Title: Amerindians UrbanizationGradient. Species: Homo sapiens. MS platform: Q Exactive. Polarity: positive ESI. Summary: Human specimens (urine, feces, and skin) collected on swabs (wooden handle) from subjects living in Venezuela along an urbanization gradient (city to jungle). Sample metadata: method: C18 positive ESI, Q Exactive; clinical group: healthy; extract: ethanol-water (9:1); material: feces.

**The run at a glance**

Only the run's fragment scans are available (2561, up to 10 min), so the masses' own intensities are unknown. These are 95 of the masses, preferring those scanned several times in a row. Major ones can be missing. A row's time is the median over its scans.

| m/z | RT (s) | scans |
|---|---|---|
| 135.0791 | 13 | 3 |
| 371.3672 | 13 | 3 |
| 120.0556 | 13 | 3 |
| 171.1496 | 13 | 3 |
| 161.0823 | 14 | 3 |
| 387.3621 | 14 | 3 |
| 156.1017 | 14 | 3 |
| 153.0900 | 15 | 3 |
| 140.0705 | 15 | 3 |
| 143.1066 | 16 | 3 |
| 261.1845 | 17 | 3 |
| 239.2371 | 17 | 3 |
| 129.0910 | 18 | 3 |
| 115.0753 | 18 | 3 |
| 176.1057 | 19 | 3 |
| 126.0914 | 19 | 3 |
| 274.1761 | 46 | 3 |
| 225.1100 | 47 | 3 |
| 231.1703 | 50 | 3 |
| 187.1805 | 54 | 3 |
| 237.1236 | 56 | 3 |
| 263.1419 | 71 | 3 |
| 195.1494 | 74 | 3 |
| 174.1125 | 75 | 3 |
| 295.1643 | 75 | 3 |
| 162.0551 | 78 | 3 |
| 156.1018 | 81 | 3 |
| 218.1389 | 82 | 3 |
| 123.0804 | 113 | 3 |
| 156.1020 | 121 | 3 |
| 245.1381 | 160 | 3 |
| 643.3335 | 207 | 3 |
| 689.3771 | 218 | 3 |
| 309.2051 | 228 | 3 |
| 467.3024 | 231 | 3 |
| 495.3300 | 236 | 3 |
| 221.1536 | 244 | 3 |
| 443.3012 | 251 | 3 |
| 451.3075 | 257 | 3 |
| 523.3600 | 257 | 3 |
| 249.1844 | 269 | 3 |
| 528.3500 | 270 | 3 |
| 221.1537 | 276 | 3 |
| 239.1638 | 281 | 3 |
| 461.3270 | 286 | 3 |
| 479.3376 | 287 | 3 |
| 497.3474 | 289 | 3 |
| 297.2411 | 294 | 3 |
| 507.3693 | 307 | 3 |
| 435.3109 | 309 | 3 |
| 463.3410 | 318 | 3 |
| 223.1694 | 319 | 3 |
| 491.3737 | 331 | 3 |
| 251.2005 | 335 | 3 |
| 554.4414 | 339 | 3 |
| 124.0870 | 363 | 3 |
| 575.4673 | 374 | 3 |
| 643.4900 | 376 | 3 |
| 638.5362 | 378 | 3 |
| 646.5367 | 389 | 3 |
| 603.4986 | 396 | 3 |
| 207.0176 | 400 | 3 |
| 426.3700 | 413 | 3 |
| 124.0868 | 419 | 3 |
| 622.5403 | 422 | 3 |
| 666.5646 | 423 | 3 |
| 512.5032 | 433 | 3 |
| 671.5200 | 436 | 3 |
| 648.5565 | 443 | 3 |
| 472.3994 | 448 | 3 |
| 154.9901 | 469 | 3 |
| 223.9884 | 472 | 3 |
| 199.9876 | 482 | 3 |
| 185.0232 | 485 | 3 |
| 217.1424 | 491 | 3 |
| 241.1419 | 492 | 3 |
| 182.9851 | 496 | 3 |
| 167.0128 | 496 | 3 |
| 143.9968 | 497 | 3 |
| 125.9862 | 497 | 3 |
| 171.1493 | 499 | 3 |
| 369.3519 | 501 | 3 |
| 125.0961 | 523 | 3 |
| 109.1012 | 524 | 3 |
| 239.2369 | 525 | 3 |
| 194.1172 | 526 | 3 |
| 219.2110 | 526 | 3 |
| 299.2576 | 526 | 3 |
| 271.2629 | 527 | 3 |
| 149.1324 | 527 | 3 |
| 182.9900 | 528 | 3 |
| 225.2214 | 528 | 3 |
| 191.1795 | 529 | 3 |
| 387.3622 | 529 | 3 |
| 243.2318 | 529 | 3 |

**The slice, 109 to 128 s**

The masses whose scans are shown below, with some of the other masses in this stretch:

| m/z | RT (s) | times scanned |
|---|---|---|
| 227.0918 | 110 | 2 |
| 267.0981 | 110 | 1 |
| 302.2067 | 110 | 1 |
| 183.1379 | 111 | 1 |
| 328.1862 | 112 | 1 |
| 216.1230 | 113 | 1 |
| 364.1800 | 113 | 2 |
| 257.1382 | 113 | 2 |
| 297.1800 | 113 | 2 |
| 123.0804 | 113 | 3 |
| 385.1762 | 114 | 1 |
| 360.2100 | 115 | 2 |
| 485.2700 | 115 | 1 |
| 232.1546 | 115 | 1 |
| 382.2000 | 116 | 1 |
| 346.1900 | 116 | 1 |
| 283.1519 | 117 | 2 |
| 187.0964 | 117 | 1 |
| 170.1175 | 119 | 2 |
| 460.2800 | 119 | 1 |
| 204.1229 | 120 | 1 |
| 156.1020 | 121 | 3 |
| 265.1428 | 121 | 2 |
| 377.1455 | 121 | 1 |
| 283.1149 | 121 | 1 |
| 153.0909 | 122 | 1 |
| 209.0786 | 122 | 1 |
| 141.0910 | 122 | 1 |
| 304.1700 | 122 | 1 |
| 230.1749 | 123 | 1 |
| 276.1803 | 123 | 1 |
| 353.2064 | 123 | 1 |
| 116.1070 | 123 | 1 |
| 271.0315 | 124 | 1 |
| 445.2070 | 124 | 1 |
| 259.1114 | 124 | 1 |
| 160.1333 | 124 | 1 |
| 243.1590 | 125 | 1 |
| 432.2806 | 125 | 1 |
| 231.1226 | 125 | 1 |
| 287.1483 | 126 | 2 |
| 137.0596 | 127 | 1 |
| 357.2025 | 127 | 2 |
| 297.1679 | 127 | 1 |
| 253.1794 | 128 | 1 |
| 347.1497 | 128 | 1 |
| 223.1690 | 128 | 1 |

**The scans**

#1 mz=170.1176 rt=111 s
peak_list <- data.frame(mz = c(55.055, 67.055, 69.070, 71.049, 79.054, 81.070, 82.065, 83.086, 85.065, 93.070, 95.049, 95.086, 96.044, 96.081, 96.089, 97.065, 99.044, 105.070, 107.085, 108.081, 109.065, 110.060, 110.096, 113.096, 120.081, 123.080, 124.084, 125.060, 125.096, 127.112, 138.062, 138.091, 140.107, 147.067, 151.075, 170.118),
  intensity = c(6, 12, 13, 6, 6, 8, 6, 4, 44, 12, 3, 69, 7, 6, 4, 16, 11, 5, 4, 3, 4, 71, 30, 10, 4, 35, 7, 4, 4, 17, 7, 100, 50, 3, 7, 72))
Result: Ion C9H16NO2+, likely [M+H]+ of C9H15NO2; structure open. Confidence 0.82.
Peak assignments: 170.118 C9H16NO2+ precursor; 140.107 C8H14NO+; 138.091 C8H12NO+; 127.112 C8H15O+; 125.060 C7H9O2+; 123.080 C8H11O+; 113.096 C7H13O+; 110.096 C7H12N+; 110.060 C6H8NO+; 105.070 C8H9+; 99.044 C5H7O2+; 97.065 C6H9O+; 96.081 C6H10N+; 96.044 C5H6NO+; 95.086 C7H11+; 93.070 C7H9+; 85.065 C5H9O+; 82.065 C5H8N+; 81.070 C6H9+; 79.054 C6H7+; 71.049 C4H7O+; 69.070 C5H9+; 67.055 C5H7+; 55.055 C4H7+

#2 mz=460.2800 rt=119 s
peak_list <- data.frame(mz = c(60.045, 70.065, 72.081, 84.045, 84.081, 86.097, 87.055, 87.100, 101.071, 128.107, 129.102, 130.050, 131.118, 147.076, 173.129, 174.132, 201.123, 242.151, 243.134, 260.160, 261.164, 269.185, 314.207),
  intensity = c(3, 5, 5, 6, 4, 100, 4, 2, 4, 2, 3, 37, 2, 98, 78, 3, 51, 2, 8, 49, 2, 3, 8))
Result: Ion C20H38N5O7+, likely [M+H]+ of C20H37N5O7; structure open. Confidence 0.99.
Peak assignments: 314.207 C15H28N3O4+; 260.160 C11H22N3O4+; 243.134 C11H19N2O4+; 201.123 C9H17N2O3+; 173.129 C8H17N2O2+; 147.076 C5H11N2O3+; 130.050 C5H8NO3+; 101.071 C4H9N2O+; 87.055 C3H7N2O+; 86.097 C5H12N+; 84.081 C5H10N+; 84.045 C4H6NO+; 72.081 C4H10N+; 70.065 C4H8N+

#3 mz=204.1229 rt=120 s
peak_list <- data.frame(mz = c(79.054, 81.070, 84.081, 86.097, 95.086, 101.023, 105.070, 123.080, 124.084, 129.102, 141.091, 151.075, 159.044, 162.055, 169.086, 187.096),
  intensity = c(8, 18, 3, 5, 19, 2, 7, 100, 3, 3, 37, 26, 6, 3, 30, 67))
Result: Composition C9H18NO4+; not identified further. Confidence 1.00.
Peak assignments: 187.096 C9H15O4+; 169.086 C9H13O3+; 151.075 C9H11O2+; 141.091 C8H13O2+; 123.080 C8H11O+; 105.070 C8H9+; 95.086 C7H11+; 81.070 C6H9+; 79.054 C6H7+

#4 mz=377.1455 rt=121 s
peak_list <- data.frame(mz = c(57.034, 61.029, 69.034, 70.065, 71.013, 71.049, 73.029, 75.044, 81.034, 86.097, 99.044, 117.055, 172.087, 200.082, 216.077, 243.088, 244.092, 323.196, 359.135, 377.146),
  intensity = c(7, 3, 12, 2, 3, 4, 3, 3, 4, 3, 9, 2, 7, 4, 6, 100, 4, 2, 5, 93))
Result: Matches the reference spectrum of Riboflavin. Formula C17H20N4O6, ion [M+H]+, structure C(O)(C(O)CO)C(O)Cn1c2nc(=O)nc(O)c-2nc2cc(C)c(C)cc21. (Organoheterocyclic compounds / Pteridines and derivatives).
Peak assignments: 377.146 C17H21N4O6+ precursor; 359.135 C17H19N4O5+; 216.077 C11H10N3O2+; 200.082 C11H10N3O+; 172.087 C10H10N3+; 117.055 C5H9O3+; 99.044 C5H7O2+; 81.034 C5H5O+; 75.044 C3H7O2+; 73.029 C3H5O2+; 71.049 C4H7O+; 71.013 C3H3O2+; 69.034 C4H5O+; 61.029 C2H5O2+; 57.034 C3H5O+

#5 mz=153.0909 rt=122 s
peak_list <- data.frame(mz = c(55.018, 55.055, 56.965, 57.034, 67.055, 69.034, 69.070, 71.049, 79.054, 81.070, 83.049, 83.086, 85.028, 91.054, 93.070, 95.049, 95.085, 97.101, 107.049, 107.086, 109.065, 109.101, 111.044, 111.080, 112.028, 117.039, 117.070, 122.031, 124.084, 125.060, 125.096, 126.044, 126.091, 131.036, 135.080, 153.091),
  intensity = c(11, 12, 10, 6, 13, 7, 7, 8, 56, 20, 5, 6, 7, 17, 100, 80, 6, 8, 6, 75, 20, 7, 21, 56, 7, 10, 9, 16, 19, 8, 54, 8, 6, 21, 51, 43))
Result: Comes out with scan 1, and together they fit one molecule, C9H15NO2, as [M+H]+ there and [M+H-NH3]+ here. That would make the ion C9H13O2+.
Peak assignments: 153.091 C9H13O2+ precursor; 135.080 C9H11O+; 125.096 C8H13O+; 125.060 C7H9O2+; 117.070 C9H9+; 111.080 C7H11O+; 111.044 C6H7O2+; 109.101 C8H13+; 109.065 C7H9O+; 107.086 C8H11+; 107.049 C7H7O+; 97.101 C7H13+; 95.085 C7H11+; 95.049 C6H7O+; 93.070 C7H9+; 91.054 C7H7+; 85.028 C4H5O2+; 83.086 C6H11+; 83.049 C5H7O+; 81.070 C6H9+; 79.054 C6H7+; 71.049 C4H7O+; 69.070 C5H9+; 69.034 C4H5O+; 67.055 C5H7+; 57.034 C3H5O+; 55.055 C4H7+; 55.018 C3H3O+

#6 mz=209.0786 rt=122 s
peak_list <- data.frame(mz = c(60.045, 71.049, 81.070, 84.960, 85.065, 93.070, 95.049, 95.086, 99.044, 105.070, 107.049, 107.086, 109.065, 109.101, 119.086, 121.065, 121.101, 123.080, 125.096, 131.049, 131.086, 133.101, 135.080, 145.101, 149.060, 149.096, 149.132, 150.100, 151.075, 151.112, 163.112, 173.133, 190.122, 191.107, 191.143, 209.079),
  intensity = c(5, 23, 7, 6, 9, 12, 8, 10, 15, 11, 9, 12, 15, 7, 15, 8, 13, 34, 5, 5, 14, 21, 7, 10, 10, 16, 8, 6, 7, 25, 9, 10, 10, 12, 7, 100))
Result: Small ions: 109.101 C8H13+, 107.086 C8H11+, 95.086 C7H11+, 93.070 C7H9+, 81.070 C6H9+, 60.045 C2H6NO+.

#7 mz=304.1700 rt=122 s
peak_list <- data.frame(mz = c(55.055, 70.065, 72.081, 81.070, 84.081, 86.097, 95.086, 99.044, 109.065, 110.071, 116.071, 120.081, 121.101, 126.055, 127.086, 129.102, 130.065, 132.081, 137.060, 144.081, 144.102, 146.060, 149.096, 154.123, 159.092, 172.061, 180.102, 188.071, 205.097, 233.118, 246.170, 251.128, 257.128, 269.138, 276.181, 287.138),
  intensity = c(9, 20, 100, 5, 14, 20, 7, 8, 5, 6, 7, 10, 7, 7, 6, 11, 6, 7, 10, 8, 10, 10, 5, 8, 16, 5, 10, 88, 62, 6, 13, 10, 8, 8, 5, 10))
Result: Small ions: 144.081 C10H10N+, 132.081 C9H10N+, 130.065 C9H8N+, 120.081 C8H10N+, 116.071 C5H10NO2+, 95.086 C7H11+, 86.097 C5H12N+, 84.081 C5H10N+, 81.070 C6H9+, 72.081 C4H10N+, 70.065 C4H8N+, 55.055 C4H7+.

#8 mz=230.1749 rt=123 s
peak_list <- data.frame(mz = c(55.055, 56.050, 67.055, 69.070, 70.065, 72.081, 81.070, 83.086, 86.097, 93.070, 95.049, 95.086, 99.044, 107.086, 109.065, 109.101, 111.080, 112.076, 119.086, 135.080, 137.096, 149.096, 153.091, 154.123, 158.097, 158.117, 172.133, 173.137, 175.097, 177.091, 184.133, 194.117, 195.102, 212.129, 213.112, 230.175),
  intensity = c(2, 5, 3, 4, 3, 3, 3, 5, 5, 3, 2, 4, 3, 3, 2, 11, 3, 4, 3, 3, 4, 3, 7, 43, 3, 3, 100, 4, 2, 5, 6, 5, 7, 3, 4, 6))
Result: Ion C12H24NO3+, likely [M+H]+ of C12H23NO3; structure open. Confidence 0.95.
Peak assignments: 230.175 C12H24NO3+ precursor; 184.133 C10H18NO2+; 172.133 C9H18NO2+; 154.123 C9H16NO+; 153.091 C9H13O2+; 109.101 C8H13+; 95.086 C7H11+; 86.097 C5H12N+; 83.086 C6H11+; 56.050 C3H6N+

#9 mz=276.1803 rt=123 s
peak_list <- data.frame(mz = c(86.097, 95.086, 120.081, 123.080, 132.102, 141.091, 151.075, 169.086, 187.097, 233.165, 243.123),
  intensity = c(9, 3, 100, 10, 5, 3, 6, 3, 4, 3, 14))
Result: Composition C13H26NO5+; not identified further. This scan alone may not settle the call. Confidence 0.96.
Peak assignments: 187.097 C9H15O4+; 151.075 C9H11O2+; 123.080 C8H11O+

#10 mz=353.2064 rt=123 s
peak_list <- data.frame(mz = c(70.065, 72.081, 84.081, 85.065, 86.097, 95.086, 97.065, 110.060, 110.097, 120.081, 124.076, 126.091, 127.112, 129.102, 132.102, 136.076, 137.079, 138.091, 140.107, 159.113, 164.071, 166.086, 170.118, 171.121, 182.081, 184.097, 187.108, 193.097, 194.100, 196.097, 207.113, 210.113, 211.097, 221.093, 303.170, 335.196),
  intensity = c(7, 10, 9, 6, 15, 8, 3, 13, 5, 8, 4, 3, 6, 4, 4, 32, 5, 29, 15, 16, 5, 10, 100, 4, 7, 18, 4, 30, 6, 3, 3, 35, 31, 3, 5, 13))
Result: Candidate ion formulas, none certain: C18H29N2O5+, score 0.90. The first would be C18H28N2O5 as [M+H]+. Assuming C18H29N2O5+: assigned ions: 335.196 C18H27N2O4+, 303.170 C17H23N2O3+, 211.097 C11H15O4+, 210.113 C11H16NO3+, 193.097 C10H13N2O2+, 187.108 C8H15N2O3+, 184.097 C9H14NO3+, 182.081 C9H12NO3+, 170.118 C9H16NO2+, 166.086 C9H12NO2+, 164.071 C9H10NO2+, 159.113 C7H15N2O2+, 140.107 C8H14NO+, 138.091 C8H12NO+, 136.076 C8H10NO+, 129.102 C6H13N2O+, 127.112 C8H15O+, 120.081 C8H10N+, 110.097 C7H12N+, 110.060 C6H8NO+, 95.086 C7H11+, 86.097 C5H12N+, 85.065 C5H9O+, 84.081 C5H10N+, 72.081 C4H10N+, 70.065 C4H8N+. Losses from the precursor: H2O to 335.196.

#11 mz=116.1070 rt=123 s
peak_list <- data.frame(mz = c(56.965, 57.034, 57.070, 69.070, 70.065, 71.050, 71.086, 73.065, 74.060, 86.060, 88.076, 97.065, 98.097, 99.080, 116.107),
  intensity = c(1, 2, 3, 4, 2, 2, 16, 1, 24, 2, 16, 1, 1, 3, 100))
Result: Composition C6H14NO+; not identified further. Confidence 1.00. Likely class: Fatty Acyls.
Peak assignments: 116.107 C6H14NO+ precursor; 99.080 C6H11O+; 88.076 C4H10NO+; 86.060 C4H8NO+; 74.060 C3H8NO+; 71.086 C5H11+; 71.050 C4H7O+; 70.065 C4H8N+; 69.070 C5H9+; 57.070 C4H9+; 57.034 C3H5O+

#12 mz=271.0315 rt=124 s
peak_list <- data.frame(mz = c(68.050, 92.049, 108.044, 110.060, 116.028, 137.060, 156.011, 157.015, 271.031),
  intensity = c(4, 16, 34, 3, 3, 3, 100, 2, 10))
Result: sulfamethizole, C9H10N4O2S2, [M+H]+, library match (level 2). SMILES Cc1nnc(NS(=O)(=O)c2ccc(N)cc2)s1. Compound class: Benzenoids > Benzene and substituted derivatives.
Peak assignments: 271.031 C9H11N4O2S2+ precursor; 156.011 C6H6NO2S+ (*S(=O)(=O)c1ccc(N)cc1); 116.028 C3H6N3S+; 110.060 C6H8NO+; 108.044 C6H6NO+; 92.049 C6H6N+ (*c1ccc(N)cc1)

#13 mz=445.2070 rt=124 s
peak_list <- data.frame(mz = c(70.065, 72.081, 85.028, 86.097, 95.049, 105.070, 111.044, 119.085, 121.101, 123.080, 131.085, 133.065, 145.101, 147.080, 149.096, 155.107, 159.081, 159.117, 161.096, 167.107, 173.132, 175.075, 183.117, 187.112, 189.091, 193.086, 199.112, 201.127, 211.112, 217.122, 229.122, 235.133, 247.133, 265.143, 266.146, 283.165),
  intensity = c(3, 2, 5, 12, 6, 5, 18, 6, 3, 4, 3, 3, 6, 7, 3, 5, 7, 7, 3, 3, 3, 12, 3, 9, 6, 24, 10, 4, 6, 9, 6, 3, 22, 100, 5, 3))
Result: [M+H]+ of C21H32O10; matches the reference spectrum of CC(C=CC1(O)C2(C)COC1(C)CC(OC1OC(CO)C(O)C(O)C1O)C2)=CC(=O)O. Isomers are not excluded. Compound class: Lipids and lipid-like molecules / Prenol lipids.
Peak assignments: 265.143 C15H21O4+; 247.133 C15H19O3+; 229.122 C15H17O2+; 217.122 C14H17O2+; 211.112 C15H15O+; 201.127 C14H17O+; 199.112 C14H15O+; 193.086 C11H13O3+; 189.091 C12H13O2+; 187.112 C13H15O+; 183.117 C14H15+; 175.075 C11H11O2+; 173.132 C13H17+; 161.096 C11H13O+; 159.117 C12H15+; 159.081 C11H11O+; 147.080 C10H11O+; 145.101 C11H13+; 133.065 C9H9O+; 131.085 C10H11+; 123.080 C8H11O+; 119.085 C9H11+; 111.044 C6H7O2+; 105.070 C8H9+; 95.049 C6H7O+; 85.028 C4H5O2+

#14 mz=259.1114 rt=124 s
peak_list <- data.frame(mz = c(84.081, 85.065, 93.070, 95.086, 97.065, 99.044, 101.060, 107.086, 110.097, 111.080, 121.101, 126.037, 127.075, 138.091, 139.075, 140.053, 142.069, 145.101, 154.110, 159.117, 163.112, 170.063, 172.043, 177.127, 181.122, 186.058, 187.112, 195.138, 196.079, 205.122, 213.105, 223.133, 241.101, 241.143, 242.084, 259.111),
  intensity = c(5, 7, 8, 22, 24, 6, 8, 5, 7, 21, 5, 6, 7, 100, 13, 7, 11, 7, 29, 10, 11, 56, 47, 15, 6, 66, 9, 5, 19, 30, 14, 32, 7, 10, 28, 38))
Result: Ion C11H19N2O3S+, likely [M+H]+ of C11H18N2O3S; structure open. Confidence 0.82.
Structure candidates for C11H18N2O3S [M+H]+, most likely first: Carbapenem biosynthesis intermediate 5, CCC1C(=O)N2C1CC(SCCN)C2C(=O)O (0.10); none of these (0.90)
Peak assignments: 259.111 C11H19N2O3S+ precursor; 242.084 C11H16NO3S+; 241.101 C11H17N2O2S+; 213.105 C10H17N2OS+; 196.079 C10H14NOS+; 186.058 C8H12NO2S+; 181.122 C11H17O2+; 172.043 C7H10NO2S+; 170.063 C8H12NOS+; 163.112 C11H15O+; 142.069 C7H12NS+; 140.053 C7H10NS+; 139.075 C8H11O2+; 138.091 C8H12NO+; 127.075 C7H11O2+; 126.037 C6H8NS+; 111.080 C7H11O+; 110.097 C7H12N+; 107.086 C8H11+; 101.060 C5H9O2+; 99.044 C5H7O2+; 97.065 C6H9O+; 95.086 C7H11+; 93.070 C7H9+; 85.065 C5H9O+; 84.081 C5H10N+

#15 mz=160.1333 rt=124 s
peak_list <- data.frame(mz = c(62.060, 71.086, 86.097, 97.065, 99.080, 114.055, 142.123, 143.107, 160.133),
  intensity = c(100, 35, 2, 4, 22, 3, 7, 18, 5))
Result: Composition C8H18NO2+; not identified further. Confidence 1.00. Likely class: Organonitrogen compounds.
Peak assignments: 160.133 C8H18NO2+ precursor; 143.107 C8H15O2+; 142.123 C8H16NO+; 99.080 C6H11O+; 71.086 C5H11+; 62.060 C2H8NO+

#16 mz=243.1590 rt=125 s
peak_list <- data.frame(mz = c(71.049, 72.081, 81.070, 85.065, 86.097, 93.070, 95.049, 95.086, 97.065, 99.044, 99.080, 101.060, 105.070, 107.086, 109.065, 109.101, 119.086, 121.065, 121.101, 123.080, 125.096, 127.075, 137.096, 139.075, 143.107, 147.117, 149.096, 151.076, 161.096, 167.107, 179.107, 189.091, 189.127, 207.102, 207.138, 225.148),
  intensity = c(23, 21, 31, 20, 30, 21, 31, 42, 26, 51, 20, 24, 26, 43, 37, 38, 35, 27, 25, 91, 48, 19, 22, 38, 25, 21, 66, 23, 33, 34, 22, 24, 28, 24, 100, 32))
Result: Losses from the precursor: H2O to 225.148, 2 H2O to 207.138, 3 H2O to 189.127. Small ions: 109.101 C8H13+, 107.086 C8H11+, 95.086 C7H11+, 93.070 C7H9+, 86.097 C5H12N+, 81.070 C6H9+, 72.081 C4H10N+, 71.049 C4H7O+.

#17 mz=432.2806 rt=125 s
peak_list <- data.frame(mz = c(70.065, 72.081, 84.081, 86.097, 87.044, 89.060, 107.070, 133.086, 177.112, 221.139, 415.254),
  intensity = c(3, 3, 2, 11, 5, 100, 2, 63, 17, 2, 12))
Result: [M+NH4]+ of C18H38O10, probably Nonaethylene glycol, OCCOCCOCCOCCOCCOCCOCCOCCOCCO. Confidence 0.87. Likely class: Organooxygen compounds.
Structure candidates for C18H38O10 [M+NH4]+, most likely first: Nonaethylene glycol, OCCOCCOCCOCCOCCOCCOCCOCCOCCO (0.87); none of these (0.13)
Peak assignments: 415.254 C18H39O10+; 177.112 C8H17O4+ (*CCOCCOCCOCCO); 89.060 C4H9O2+ (*CCOCCO); 87.044 C4H7O2+

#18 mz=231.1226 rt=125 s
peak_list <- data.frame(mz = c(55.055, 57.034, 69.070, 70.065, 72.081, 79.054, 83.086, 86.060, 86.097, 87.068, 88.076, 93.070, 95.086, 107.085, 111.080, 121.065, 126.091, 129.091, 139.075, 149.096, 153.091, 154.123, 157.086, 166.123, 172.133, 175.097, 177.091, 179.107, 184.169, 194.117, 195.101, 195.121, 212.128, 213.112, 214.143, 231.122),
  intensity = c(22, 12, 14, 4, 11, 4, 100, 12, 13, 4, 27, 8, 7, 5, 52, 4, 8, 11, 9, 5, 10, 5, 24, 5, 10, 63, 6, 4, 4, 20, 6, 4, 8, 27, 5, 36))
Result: Losses from the precursor: H2O to 213.112, C6H10O5 to 69.070. Small ions: 95.086 C7H11+, 93.070 C7H9+, 88.076 C4H10NO+, 86.097 C5H12N+, 86.060 C4H8NO+, 83.086 C6H11+, 72.081 C4H10N+, 69.070 C5H9+, 57.034 C3H5O+, 55.055 C4H7+.

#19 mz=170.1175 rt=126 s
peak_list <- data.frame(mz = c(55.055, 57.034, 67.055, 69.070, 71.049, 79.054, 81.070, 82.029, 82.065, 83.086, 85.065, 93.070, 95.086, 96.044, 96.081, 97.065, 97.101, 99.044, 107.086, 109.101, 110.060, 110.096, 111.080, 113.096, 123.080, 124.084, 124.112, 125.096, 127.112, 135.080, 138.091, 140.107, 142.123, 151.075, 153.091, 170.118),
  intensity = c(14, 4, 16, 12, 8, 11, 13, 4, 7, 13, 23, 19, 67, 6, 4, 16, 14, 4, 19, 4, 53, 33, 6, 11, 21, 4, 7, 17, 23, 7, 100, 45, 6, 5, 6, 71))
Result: Composition C9H16NO2+; not identified further. Confidence 1.00.
Peak assignments: 170.118 C9H16NO2+ precursor; 153.091 C9H13O2+; 142.123 C8H16NO+; 140.107 C8H14NO+; 138.091 C8H12NO+; 135.080 C9H11O+; 127.112 C8H15O+; 125.096 C8H13O+; 124.112 C8H14N+; 123.080 C8H11O+; 113.096 C7H13O+; 111.080 C7H11O+; 110.096 C7H12N+; 110.060 C6H8NO+; 109.101 C8H13+; 107.086 C8H11+; 99.044 C5H7O2+; 97.101 C7H13+; 97.065 C6H9O+; 96.081 C6H10N+; 96.044 C5H6NO+; 95.086 C7H11+; 93.070 C7H9+; 85.065 C5H9O+; 83.086 C6H11+; 82.065 C5H8N+; 82.029 C4H4NO+; 81.070 C6H9+; 79.054 C6H7+; 71.049 C4H7O+; 69.070 C5H9+; 67.055 C5H7+; 57.034 C3H5O+; 55.055 C4H7+

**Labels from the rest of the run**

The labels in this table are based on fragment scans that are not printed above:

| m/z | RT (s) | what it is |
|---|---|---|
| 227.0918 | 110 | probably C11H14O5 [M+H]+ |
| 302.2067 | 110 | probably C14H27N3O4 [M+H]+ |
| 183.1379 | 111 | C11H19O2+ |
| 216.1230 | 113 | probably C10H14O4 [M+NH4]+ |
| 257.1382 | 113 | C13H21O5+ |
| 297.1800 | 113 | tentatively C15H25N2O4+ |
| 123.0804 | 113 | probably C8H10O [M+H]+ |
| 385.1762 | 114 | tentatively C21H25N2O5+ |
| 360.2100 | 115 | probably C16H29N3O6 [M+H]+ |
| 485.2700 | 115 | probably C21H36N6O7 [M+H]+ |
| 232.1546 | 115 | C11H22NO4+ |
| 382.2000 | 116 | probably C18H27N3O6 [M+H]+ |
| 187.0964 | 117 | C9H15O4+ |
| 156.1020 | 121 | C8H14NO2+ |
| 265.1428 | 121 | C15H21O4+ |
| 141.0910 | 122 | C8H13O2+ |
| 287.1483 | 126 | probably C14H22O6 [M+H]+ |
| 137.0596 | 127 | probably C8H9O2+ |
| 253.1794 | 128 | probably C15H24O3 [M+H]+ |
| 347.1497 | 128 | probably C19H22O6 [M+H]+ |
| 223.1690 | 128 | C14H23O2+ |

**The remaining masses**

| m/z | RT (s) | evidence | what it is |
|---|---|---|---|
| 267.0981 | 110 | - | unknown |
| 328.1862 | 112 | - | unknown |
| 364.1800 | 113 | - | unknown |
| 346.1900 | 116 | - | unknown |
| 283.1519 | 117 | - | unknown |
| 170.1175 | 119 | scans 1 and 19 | probably C9H15NO2 [M+H]+ |
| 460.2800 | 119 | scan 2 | probably C20H37N5O7 [M+H]+ |
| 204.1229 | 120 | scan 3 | C9H18NO4+ |
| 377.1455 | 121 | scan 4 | putatively Riboflavin, C17H20N4O6 [M+H]+ |
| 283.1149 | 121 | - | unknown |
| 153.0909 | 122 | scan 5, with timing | probably [M+H-NH3]+ of the molecule that gives 170.1175 (C9H15NO2) |
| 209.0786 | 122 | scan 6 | unknown |
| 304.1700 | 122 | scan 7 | unknown |
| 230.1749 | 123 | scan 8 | probably C12H23NO3 [M+H]+ |
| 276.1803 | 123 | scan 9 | probably C13H26NO5+ |
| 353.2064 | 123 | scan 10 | unknown |
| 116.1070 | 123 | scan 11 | C6H14NO+ |
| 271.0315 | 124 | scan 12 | putatively sulfamethizole, C9H10N4O2S2 [M+H]+, often an added standard |
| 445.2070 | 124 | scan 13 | putatively CC(C=CC1(O)C2(C)COC1(C)CC(OC1OC(CO)C(O)C(O)C1O)C2)=CC(=O)O or an isomer, C21H32O10 [M+H]+ |
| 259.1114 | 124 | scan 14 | probably C11H18N2O3S [M+H]+ |
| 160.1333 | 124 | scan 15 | C8H18NO2+ |
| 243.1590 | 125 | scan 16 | unknown |
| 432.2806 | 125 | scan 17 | likely Nonaethylene glycol, C18H38O10 [M+NH4]+, usually a lab contaminant |
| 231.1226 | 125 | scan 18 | unknown |
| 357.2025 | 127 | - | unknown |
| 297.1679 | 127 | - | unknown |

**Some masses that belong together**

- At 119 s, 2 masses probably come from one molecule, C9H15NO2: 170.1175 [M+H]+ and 153.0909 [M+H-NH3]+.